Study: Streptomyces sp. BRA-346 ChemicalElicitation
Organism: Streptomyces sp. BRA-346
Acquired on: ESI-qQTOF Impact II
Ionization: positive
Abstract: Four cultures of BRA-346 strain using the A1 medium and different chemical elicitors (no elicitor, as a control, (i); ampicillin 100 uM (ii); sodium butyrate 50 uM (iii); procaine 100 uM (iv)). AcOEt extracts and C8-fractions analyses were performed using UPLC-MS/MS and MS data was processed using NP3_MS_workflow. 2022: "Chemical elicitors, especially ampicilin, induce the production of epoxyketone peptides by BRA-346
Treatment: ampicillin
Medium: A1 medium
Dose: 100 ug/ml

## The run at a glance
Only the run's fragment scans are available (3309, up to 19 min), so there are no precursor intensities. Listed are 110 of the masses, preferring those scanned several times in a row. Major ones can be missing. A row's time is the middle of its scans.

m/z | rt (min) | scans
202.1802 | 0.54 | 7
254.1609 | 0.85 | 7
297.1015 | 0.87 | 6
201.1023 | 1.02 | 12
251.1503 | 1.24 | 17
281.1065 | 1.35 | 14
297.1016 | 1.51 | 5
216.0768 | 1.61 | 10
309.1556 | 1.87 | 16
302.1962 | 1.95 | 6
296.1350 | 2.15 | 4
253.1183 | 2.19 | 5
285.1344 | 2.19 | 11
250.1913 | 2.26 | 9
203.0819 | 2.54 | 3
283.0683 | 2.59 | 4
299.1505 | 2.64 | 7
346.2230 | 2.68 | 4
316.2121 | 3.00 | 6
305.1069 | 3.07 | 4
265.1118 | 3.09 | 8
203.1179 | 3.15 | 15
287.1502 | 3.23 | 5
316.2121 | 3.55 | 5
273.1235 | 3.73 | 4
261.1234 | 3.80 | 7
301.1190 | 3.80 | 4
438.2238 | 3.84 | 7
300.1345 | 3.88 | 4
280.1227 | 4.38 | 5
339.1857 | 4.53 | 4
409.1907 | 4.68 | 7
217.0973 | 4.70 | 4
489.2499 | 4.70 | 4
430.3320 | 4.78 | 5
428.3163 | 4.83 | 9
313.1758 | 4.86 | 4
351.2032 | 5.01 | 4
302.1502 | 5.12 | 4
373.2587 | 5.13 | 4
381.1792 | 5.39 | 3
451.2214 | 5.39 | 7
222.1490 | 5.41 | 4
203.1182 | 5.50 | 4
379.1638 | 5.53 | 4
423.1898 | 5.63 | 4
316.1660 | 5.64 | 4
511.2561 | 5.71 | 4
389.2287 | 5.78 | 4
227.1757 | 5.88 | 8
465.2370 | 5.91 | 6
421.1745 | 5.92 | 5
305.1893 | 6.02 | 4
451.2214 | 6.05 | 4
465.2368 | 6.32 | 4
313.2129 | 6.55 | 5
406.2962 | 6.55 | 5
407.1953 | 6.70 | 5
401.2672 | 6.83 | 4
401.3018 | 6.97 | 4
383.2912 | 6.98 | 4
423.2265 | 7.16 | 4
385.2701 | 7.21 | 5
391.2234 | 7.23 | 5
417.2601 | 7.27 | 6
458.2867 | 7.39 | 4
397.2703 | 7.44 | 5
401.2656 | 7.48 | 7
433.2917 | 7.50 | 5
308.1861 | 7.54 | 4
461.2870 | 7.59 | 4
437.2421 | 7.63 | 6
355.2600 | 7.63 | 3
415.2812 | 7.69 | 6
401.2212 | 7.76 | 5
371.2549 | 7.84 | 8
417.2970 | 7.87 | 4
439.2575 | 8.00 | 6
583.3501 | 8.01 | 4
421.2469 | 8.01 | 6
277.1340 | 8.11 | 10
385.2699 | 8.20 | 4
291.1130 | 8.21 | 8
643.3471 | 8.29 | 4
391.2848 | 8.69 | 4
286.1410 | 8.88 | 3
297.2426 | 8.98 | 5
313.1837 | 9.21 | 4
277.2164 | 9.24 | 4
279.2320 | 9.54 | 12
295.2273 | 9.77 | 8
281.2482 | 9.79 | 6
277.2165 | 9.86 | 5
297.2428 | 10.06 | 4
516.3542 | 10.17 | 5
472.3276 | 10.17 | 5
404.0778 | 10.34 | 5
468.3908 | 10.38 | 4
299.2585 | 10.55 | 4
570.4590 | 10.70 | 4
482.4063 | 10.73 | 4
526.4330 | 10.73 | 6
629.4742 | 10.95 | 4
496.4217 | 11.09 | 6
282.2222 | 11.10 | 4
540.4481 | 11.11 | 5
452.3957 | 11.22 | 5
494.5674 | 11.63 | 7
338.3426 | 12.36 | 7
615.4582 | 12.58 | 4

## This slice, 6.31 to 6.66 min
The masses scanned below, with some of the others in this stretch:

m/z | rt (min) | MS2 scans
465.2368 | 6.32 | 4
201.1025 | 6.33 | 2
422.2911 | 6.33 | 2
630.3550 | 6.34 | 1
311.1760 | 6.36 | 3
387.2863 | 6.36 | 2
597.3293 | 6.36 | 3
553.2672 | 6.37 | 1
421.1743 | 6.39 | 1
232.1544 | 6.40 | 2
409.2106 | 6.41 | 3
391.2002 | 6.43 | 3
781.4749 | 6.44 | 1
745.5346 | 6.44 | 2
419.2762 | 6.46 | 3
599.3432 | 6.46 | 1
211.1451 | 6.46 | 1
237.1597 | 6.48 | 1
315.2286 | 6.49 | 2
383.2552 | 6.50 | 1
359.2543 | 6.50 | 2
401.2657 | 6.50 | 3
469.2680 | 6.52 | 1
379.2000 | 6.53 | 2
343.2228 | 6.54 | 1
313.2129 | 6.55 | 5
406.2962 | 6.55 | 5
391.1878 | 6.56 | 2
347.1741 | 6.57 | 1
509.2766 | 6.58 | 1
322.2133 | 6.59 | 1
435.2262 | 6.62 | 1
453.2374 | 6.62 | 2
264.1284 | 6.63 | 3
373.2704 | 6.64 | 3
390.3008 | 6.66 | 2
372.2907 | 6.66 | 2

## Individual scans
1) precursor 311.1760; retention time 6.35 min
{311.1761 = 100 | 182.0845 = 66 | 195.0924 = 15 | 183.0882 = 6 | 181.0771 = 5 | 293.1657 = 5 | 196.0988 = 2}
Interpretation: Likely formula C19H22N2O2 ([M+H]+, ion C19H23N2O2+).
Structure candidates for C19H22N2O2 [M+H]+, most likely first:
- O=C(O)CCCCCCCc1nccc2c1[nH]c1ccccc12 (in silico) 17%
- other 83%
Fragment ions:
- m/z 311.1761 C19H23N2O2+ precursor
- m/z 293.1657 C19H21N2O+
- m/z 195.0924 C13H11N2+
- m/z 182.0845 C12H10N2+•
- m/z 181.0771 C12H9N2+

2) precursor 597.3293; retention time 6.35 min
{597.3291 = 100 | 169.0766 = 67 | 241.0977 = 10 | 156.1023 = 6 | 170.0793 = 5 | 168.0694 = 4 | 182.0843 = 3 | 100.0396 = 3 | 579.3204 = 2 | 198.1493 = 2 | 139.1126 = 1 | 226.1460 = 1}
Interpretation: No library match. Ranked ion formulas (unconfirmed): C32H45N4O7+, score 0.14.

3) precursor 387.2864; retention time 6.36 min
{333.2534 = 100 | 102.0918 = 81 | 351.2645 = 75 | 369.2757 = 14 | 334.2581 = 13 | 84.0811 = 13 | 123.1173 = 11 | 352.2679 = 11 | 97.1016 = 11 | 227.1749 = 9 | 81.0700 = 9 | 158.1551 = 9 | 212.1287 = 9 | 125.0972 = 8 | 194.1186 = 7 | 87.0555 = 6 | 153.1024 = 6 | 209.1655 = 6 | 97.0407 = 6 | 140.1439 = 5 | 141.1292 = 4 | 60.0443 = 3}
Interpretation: Likely formula C20H38N2O5 ([M+H]+, ion C20H39N2O5+).
Fragment ions:
- m/z 369.2757 C20H37N2O4+
- m/z 351.2645 C20H35N2O3+
- m/z 212.1287 C11H18NO3+
- m/z 209.1655 C12H21N2O+
- m/z 194.1186 C11H16NO2+
- m/z 158.1551 C9H20NO+
- m/z 153.1024 C8H13N2O+
- m/z 140.1439 C9H18N+
- m/z 125.0972 C8H13O+
- m/z 123.1173 C9H15+
- m/z 102.0918 C5H12NO+
- m/z 97.1016 C7H13+
- m/z 97.0407 C4H5N2O+
- m/z 87.0555 C3H7N2O+
- m/z 84.0811 C5H10N+
- m/z 81.0700 C6H9+

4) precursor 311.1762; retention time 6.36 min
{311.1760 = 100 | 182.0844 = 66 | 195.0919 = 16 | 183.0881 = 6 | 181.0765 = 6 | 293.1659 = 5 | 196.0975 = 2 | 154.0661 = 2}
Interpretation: Likely formula C19H22N2O2 ([M+H]+, ion C19H23N2O2+).
Structure candidates for C19H22N2O2 [M+H]+, most likely first:
- O=C(O)CCCCCCCc1nccc2c1[nH]c1ccccc12 (in silico) 17%
- other 83%
Fragment ions:
- m/z 311.1760 C19H23N2O2+ precursor
- m/z 293.1659 C19H21N2O+
- m/z 195.0919 C13H11N2+
- m/z 182.0844 C12H10N2+•
- m/z 181.0765 C12H9N2+

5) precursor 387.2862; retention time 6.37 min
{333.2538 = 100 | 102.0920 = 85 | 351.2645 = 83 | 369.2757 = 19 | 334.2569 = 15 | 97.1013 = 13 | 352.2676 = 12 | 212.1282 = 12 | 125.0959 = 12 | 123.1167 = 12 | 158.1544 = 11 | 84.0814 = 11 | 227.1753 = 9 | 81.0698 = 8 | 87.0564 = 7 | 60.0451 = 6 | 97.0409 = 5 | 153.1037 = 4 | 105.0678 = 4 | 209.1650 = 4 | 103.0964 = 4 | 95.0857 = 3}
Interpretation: Likely formula C20H38N2O5 ([M+H]+, ion C20H39N2O5+).
Fragment ions:
- m/z 369.2757 C20H37N2O4+
- m/z 351.2645 C20H35N2O3+
- m/z 333.2538 C20H33N2O2+
- m/z 227.1753 C12H23N2O2+
- m/z 212.1282 C11H18NO3+
- m/z 209.1650 C12H21N2O+
- m/z 158.1544 C9H20NO+
- m/z 153.1037 C8H13N2O+
- m/z 125.0959 C8H13O+
- m/z 123.1167 C9H15+
- m/z 102.0920 C5H12NO+
- m/z 97.1013 C7H13+
- m/z 97.0409 C4H5N2O+
- m/z 87.0564 C3H7N2O+
- m/z 84.0814 C5H10N+
- m/z 81.0698 C6H9+
- m/z 60.0451 C2H6NO+

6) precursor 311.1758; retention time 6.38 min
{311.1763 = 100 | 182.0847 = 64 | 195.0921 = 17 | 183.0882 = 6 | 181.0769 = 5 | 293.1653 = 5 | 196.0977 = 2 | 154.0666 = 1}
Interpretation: Likely formula C19H22N2O2 ([M+H]+, ion C19H23N2O2+).
Structure candidates for C19H22N2O2 [M+H]+, most likely first:
- O=C(O)CCCCCCCc1nccc2c1[nH]c1ccccc12 (in silico) 17%
- other 83%
Fragment ions:
- m/z 311.1763 C19H23N2O2+ precursor
- m/z 293.1653 C19H21N2O+
- m/z 195.0921 C13H11N2+
- m/z 182.0847 C12H10N2+•
- m/z 181.0769 C12H9N2+

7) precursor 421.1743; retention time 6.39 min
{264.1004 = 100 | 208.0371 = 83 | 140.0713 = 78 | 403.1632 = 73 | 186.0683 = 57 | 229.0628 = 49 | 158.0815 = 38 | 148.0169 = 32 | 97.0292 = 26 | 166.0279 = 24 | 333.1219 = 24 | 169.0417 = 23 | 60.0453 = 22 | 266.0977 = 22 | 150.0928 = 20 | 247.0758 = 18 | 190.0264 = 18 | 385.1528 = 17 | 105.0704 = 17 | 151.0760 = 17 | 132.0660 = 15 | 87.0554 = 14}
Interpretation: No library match. Ranked ion formulas (unconfirmed): C22H26N2NaO5+, score 0.33. Neutral losses: 2 H2O to 385.1528. By mass alone: 150.0928 C9H12NO+, 140.0713 C7H10NO2+, 132.0660 C5H10NO3+, 105.0704 C8H9+, 97.0292 C5H5O2+, 87.0554 C3H7N2O+, 60.0453 C2H6NO+.

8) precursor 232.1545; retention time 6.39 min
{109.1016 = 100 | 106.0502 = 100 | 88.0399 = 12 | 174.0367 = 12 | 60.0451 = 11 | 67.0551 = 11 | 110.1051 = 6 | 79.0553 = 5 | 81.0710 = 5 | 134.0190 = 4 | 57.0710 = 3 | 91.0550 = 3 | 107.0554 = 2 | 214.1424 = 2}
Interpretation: Ion formula C11H22NO4+; adduct and structure open.
Fragment ions:
- m/z 109.1016 C8H13+
- m/z 106.0502 C3H8NO3+
- m/z 88.0399 C3H6NO2+
- m/z 81.0710 C6H9+
- m/z 79.0553 C6H7+
- m/z 67.0551 C5H7+
- m/z 60.0451 C2H6NO+

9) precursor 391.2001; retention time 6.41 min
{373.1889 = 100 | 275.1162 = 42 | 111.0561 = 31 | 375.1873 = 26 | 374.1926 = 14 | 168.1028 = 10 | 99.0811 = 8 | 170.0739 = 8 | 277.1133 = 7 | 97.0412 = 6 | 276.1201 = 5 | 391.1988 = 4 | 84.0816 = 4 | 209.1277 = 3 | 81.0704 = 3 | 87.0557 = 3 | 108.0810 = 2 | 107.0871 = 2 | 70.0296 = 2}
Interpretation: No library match. No formula scored well. By mass alone: 111.0561 C5H7N2O+, 99.0811 C6H11O+.

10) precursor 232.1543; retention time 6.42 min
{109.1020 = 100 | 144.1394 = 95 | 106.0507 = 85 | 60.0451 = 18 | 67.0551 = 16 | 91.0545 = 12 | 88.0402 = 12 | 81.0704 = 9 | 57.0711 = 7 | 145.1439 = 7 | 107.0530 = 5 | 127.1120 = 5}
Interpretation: Ion formula C11H22NO4+; adduct and structure open.
Fragment ions:
- m/z 144.1394 C8H18NO+
- m/z 127.1120 C8H15O+
- m/z 109.1020 C8H13+
- m/z 106.0507 C3H8NO3+
- m/z 91.0545 C7H7+
- m/z 88.0402 C3H6NO2+
- m/z 81.0704 C6H9+
- m/z 67.0551 C5H7+
- m/z 60.0451 C2H6NO+
- m/z 57.0711 C4H9+

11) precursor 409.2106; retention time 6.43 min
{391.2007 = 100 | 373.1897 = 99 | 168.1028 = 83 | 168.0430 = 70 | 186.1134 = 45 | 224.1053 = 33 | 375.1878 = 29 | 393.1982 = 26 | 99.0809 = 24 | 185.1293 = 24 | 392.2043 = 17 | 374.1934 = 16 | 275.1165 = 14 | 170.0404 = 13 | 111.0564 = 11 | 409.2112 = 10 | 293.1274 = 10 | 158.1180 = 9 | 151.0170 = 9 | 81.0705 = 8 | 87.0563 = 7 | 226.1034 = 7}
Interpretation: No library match. No formula scored well. Neutral losses: H2O to 391.2007, 2 H2O to 373.1897. By mass alone: 111.0564 C5H7N2O+, 99.0809 C6H11O+, 87.0563 C3H7N2O+, 81.0705 C6H9+.

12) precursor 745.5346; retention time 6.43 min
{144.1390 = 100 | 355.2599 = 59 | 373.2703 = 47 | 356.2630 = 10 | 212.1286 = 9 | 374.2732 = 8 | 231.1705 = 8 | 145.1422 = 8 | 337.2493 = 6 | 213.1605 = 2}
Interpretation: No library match. Ranked ion formulas (unconfirmed): C43H73N2O8+, score 0.08. By mass alone: 144.1390 C8H18NO+.

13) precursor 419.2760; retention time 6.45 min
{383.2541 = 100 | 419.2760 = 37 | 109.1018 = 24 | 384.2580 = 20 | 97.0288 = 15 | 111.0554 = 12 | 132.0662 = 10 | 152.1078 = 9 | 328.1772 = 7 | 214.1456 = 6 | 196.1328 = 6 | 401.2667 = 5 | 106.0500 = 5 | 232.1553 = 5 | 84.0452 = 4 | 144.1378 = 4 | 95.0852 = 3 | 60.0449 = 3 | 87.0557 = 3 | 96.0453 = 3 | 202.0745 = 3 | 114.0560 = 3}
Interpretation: Likely formula C20H38N2O7 ([M+H]+, ion C20H39N2O7+).
Fragment ions:
- m/z 419.2760 C20H39N2O7+ precursor
- m/z 401.2667 C20H37N2O6+
- m/z 383.2541 C20H35N2O5+
- m/z 232.1553 C11H22NO4+
- m/z 214.1456 C11H20NO3+
- m/z 152.1078 C9H14NO+
- m/z 132.0662 C5H10NO3+
- m/z 111.0554 C5H7N2O+
- m/z 109.1018 C8H13+
- m/z 106.0500 C3H8NO3+
- m/z 97.0288 C5H5O2+
- m/z 84.0452 C4H6NO+

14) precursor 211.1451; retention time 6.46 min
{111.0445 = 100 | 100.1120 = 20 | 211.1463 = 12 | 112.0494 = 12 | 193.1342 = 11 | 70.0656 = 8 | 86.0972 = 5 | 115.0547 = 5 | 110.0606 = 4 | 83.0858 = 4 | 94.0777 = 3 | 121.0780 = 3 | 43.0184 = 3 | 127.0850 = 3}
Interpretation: Likely formula C11H18N2O2 ([M+H]+, ion C11H19N2O2+).
Structure candidates for C11H18N2O2 [M+H]+, most likely first:
- [5-[(piperidin-1-ylamino)methyl]furan-2-yl]methanol, OCc1ccc(CNN2CCCCC2)o1 22%
- other 78%
Fragment ions:
- m/z 211.1463 C11H19N2O2+ precursor
- m/z 193.1342 C11H17N2O+
- m/z 115.0547 C9H7+
- m/z 111.0445 C6H7O2+
- m/z 100.1120 C6H14N+
- m/z 86.0972 C5H12N+
- m/z 70.0656 C4H8N+

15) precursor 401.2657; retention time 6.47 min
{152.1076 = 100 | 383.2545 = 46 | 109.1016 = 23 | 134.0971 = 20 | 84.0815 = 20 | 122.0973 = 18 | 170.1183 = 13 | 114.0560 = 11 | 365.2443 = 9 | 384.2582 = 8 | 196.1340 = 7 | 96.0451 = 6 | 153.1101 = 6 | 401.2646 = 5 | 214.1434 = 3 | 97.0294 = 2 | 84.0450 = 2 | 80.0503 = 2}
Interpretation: Appears at about the same time as scan 13, and together they fit one molecule, C20H38N2O7, as [M+H]+ there and [M+H-H2O]+ here. That would make the ion C20H37N2O6+.
Structure candidates for C20H36N2O6 [M+H]+, most likely first:
- C=C(C)CC(NC(=O)C(CO)NC(=O)CCCCC(C)C)C(O)C1(CO)CO1 (in silico) 19%
- other 81%
Fragment ions:
- m/z 401.2646 C20H37N2O6+ precursor
- m/z 383.2545 C20H35N2O5+
- m/z 365.2443 C20H33N2O4+
- m/z 196.1340 C11H18NO2+
- m/z 170.1183 C9H16NO2+
- m/z 152.1076 C9H14NO+
- m/z 134.0971 C9H12N+
- m/z 122.0973 C8H12N+
- m/z 114.0560 C5H8NO2+
- m/z 109.1016 C8H13+
- m/z 96.0451 C5H6NO+
- m/z 84.0815 C5H10N+

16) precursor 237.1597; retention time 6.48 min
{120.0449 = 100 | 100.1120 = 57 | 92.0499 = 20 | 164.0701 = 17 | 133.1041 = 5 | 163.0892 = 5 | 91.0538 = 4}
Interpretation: [M+H]+ of C13H20N2O2, probably Procaine, CCN(CC)CCOC(=O)c1ccc(N)cc1. Likely class: Benzene and substituted derivatives.
Structure candidates for C13H20N2O2 [M+H]+, most likely first:
- Procaine, CCN(CC)CCOC(=O)c1ccc(N)cc1 88%
- Metabutethamine, CC(C)CNCCOC(=O)c1cccc(N)c1 4%
- other 8%
Fragment ions:
- m/z 120.0449 C7H6NO+ (piece *C(=O)c1ccc(N)cc1)
- m/z 100.1120 C6H14N+
- m/z 92.0499 C6H6N+
- m/z 91.0538 C7H7+

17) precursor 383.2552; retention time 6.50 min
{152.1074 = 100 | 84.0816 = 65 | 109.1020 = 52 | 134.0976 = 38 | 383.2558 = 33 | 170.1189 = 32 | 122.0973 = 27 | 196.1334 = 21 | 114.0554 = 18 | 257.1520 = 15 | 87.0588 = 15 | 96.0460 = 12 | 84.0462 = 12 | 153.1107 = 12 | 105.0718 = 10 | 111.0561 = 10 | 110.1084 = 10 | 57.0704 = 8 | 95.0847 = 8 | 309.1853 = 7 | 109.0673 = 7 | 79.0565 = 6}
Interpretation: Comes out with scan 13, and the two masses fit one molecule, C20H38N2O7, as [M+H]+ there and [M+H-2H2O]+ here. That would make the ion C20H35N2O5+.
Fragment ions:
- m/z 383.2558 C20H35N2O5+ precursor
- m/z 257.1520 C12H21N2O4+
- m/z 196.1334 C11H18NO2+
- m/z 170.1189 C9H16NO2+
- m/z 152.1074 C9H14NO+
- m/z 134.0976 C9H12N+
- m/z 122.0973 C8H12N+
- m/z 114.0554 C5H8NO2+
- m/z 111.0561 C5H7N2O+
- m/z 109.1020 C8H13+
- m/z 84.0816 C5H10N+
- m/z 57.0704 C4H9+

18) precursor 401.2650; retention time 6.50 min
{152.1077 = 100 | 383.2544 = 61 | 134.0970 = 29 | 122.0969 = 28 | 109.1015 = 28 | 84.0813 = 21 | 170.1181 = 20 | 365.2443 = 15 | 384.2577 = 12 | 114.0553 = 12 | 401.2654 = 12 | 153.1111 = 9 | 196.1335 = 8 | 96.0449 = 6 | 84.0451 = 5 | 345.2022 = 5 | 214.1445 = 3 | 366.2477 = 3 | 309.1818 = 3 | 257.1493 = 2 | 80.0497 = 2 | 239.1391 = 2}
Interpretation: Comes out with scan 13, and the two masses fit one molecule, C20H38N2O7, as [M+H]+ there and [M+H-H2O]+ here. That would make the ion C20H37N2O6+.
Structure candidates for C20H36N2O6 [M+H]+, most likely first:
- C=C(C)CC(NC(=O)C(CO)NC(=O)CCCCC(C)C)C(O)C1(CO)CO1 (in silico) 19%
- other 81%
Fragment ions:
- m/z 401.2654 C20H37N2O6+ precursor
- m/z 383.2544 C20H35N2O5+
- m/z 365.2443 C20H33N2O4+
- m/z 345.2022 C16H29N2O6+
- m/z 196.1335 C11H18NO2+
- m/z 170.1181 C9H16NO2+
- m/z 152.1077 C9H14NO+
- m/z 134.0970 C9H12N+
- m/z 122.0969 C8H12N+
- m/z 114.0553 C5H8NO2+
- m/z 109.1015 C8H13+
- m/z 96.0449 C5H6NO+
- m/z 84.0813 C5H10N+
- m/z 84.0451 C4H6NO+

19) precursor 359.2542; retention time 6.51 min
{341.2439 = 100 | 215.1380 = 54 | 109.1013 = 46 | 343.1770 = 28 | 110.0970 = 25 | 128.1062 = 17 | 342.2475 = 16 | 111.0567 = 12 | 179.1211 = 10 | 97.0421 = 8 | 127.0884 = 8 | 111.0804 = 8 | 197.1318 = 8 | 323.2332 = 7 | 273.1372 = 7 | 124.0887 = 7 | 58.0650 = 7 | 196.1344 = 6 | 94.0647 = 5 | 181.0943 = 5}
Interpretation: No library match. No formula scored well. Neutral losses: H2O to 341.2439. By mass alone: 110.0970 C7H12N+, 109.1013 C8H13+, 94.0647 C6H8N+, 58.0650 C3H8N+.

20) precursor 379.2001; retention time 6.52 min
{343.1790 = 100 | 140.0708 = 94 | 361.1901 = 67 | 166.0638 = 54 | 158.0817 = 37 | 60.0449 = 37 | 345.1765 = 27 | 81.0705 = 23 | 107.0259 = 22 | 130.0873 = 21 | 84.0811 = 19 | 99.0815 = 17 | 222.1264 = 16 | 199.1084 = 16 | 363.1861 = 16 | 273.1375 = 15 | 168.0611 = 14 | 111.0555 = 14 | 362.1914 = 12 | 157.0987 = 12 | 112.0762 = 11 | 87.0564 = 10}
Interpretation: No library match. Ranked ion formulas (unconfirmed): C21H28N2NaO3+, score 0.11. Neutral losses: H2O to 361.1901, 2 H2O to 343.1790. By mass alone: 130.0873 C6H12NO2+, 111.0555 C5H7N2O+, 99.0815 C6H11O+, 87.0564 C3H7N2O+, 84.0811 C5H10N+, 81.0705 C6H9+, 60.0449 C2H6NO+.

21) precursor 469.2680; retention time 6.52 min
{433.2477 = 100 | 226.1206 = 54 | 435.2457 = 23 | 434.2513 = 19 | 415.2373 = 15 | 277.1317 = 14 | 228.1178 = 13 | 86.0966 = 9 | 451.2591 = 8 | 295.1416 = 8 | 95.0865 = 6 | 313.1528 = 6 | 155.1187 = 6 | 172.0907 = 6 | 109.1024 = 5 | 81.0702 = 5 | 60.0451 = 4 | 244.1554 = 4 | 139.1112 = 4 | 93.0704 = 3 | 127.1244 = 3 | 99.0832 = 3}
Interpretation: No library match. No formula scored well. Neutral losses: 2 H2O to 433.2477, 3 H2O to 415.2373. By mass alone: 155.1187 C8H15N2O+, 109.1024 C8H13+, 95.0865 C7H11+, 86.0966 C5H12N+.

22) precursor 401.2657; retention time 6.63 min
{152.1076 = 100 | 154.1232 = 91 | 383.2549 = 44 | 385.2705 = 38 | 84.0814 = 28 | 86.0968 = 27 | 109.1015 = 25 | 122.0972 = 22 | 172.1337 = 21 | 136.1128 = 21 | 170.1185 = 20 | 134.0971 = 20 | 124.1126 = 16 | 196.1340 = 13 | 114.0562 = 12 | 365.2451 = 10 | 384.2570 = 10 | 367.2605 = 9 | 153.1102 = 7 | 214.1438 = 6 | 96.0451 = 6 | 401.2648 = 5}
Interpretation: Appears at about the same time as scan 13, and together they fit one molecule, C20H38N2O7, as [M+H]+ there and [M+H-H2O]+ here. The ion is then C20H37N2O6+.
Structure candidates for C20H36N2O6 [M+H]+, most likely first:
- CC(C)CCCCC(=O)NC(CO)C(=O)NC(CC(C)C)C(=O)C1(CO)CO1 42%
- other 58%
Fragment ions:
- m/z 401.2648 C20H37N2O6+ precursor
- m/z 383.2549 C20H35N2O5+
- m/z 365.2451 C20H33N2O4+
- m/z 214.1438 C11H20NO3+
- m/z 196.1340 C11H18NO2+
- m/z 172.1337 C9H18NO2+
- m/z 170.1185 C9H16NO2+
- m/z 154.1232 C9H16NO+
- m/z 152.1076 C9H14NO+
- m/z 136.1128 C9H14N+
- m/z 134.0971 C9H12N+
- m/z 124.1126 C8H14N+
- m/z 122.0972 C8H12N+
- m/z 114.0562 C5H8NO2+
- m/z 109.1015 C8H13+
- m/z 96.0451 C5H6NO+
- m/z 86.0968 C5H12N+
- m/z 84.0814 C5H10N+

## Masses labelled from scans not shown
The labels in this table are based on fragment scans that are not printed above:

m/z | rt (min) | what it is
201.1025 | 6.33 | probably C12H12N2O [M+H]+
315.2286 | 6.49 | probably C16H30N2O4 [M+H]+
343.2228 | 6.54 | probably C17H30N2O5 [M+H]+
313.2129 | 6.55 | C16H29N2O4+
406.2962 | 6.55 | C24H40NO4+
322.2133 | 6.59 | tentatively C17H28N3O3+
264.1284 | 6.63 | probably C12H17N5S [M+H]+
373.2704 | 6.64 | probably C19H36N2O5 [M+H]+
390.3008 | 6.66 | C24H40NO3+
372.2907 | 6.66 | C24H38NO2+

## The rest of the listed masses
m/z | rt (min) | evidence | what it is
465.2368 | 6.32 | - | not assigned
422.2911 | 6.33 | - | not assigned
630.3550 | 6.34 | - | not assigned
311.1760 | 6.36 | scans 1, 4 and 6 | probably C19H22N2O2 [M+H]+
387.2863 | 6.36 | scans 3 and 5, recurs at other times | probably C20H38N2O5 [M+H]+ (perhaps background, or a peak's tail)
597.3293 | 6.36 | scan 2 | not assigned
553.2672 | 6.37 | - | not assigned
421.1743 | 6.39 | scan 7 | not assigned
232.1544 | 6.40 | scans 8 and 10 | C11H22NO4+
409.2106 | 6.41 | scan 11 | not assigned
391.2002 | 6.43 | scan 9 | not assigned
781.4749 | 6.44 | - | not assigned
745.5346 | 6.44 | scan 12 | not assigned
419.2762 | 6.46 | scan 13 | probably C20H38N2O7 [M+H]+
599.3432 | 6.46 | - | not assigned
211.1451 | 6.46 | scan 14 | probably C11H18N2O2 [M+H]+
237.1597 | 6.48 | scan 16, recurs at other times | likely Procaine, C13H20N2O2 [M+H]+ (perhaps background, or a peak's tail)
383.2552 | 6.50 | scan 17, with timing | probably [M+H-2H2O]+ of the molecule that gives 419.2762 (C20H38N2O7)
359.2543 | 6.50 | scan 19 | not assigned
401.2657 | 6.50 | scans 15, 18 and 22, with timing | probably [M+H-H2O]+ of the molecule that gives 419.2762 (C20H38N2O7)
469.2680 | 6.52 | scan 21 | not assigned
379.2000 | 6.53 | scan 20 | not assigned
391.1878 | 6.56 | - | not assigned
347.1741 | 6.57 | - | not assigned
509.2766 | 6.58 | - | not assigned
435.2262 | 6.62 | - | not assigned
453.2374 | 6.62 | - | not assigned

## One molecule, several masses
- At 6.46 min, 3 masses probably come from one molecule, C20H38N2O7: 419.2762 [M+H]+, 401.2657 [M+H-H2O]+ and 383.2552 [M+H-2H2O]+.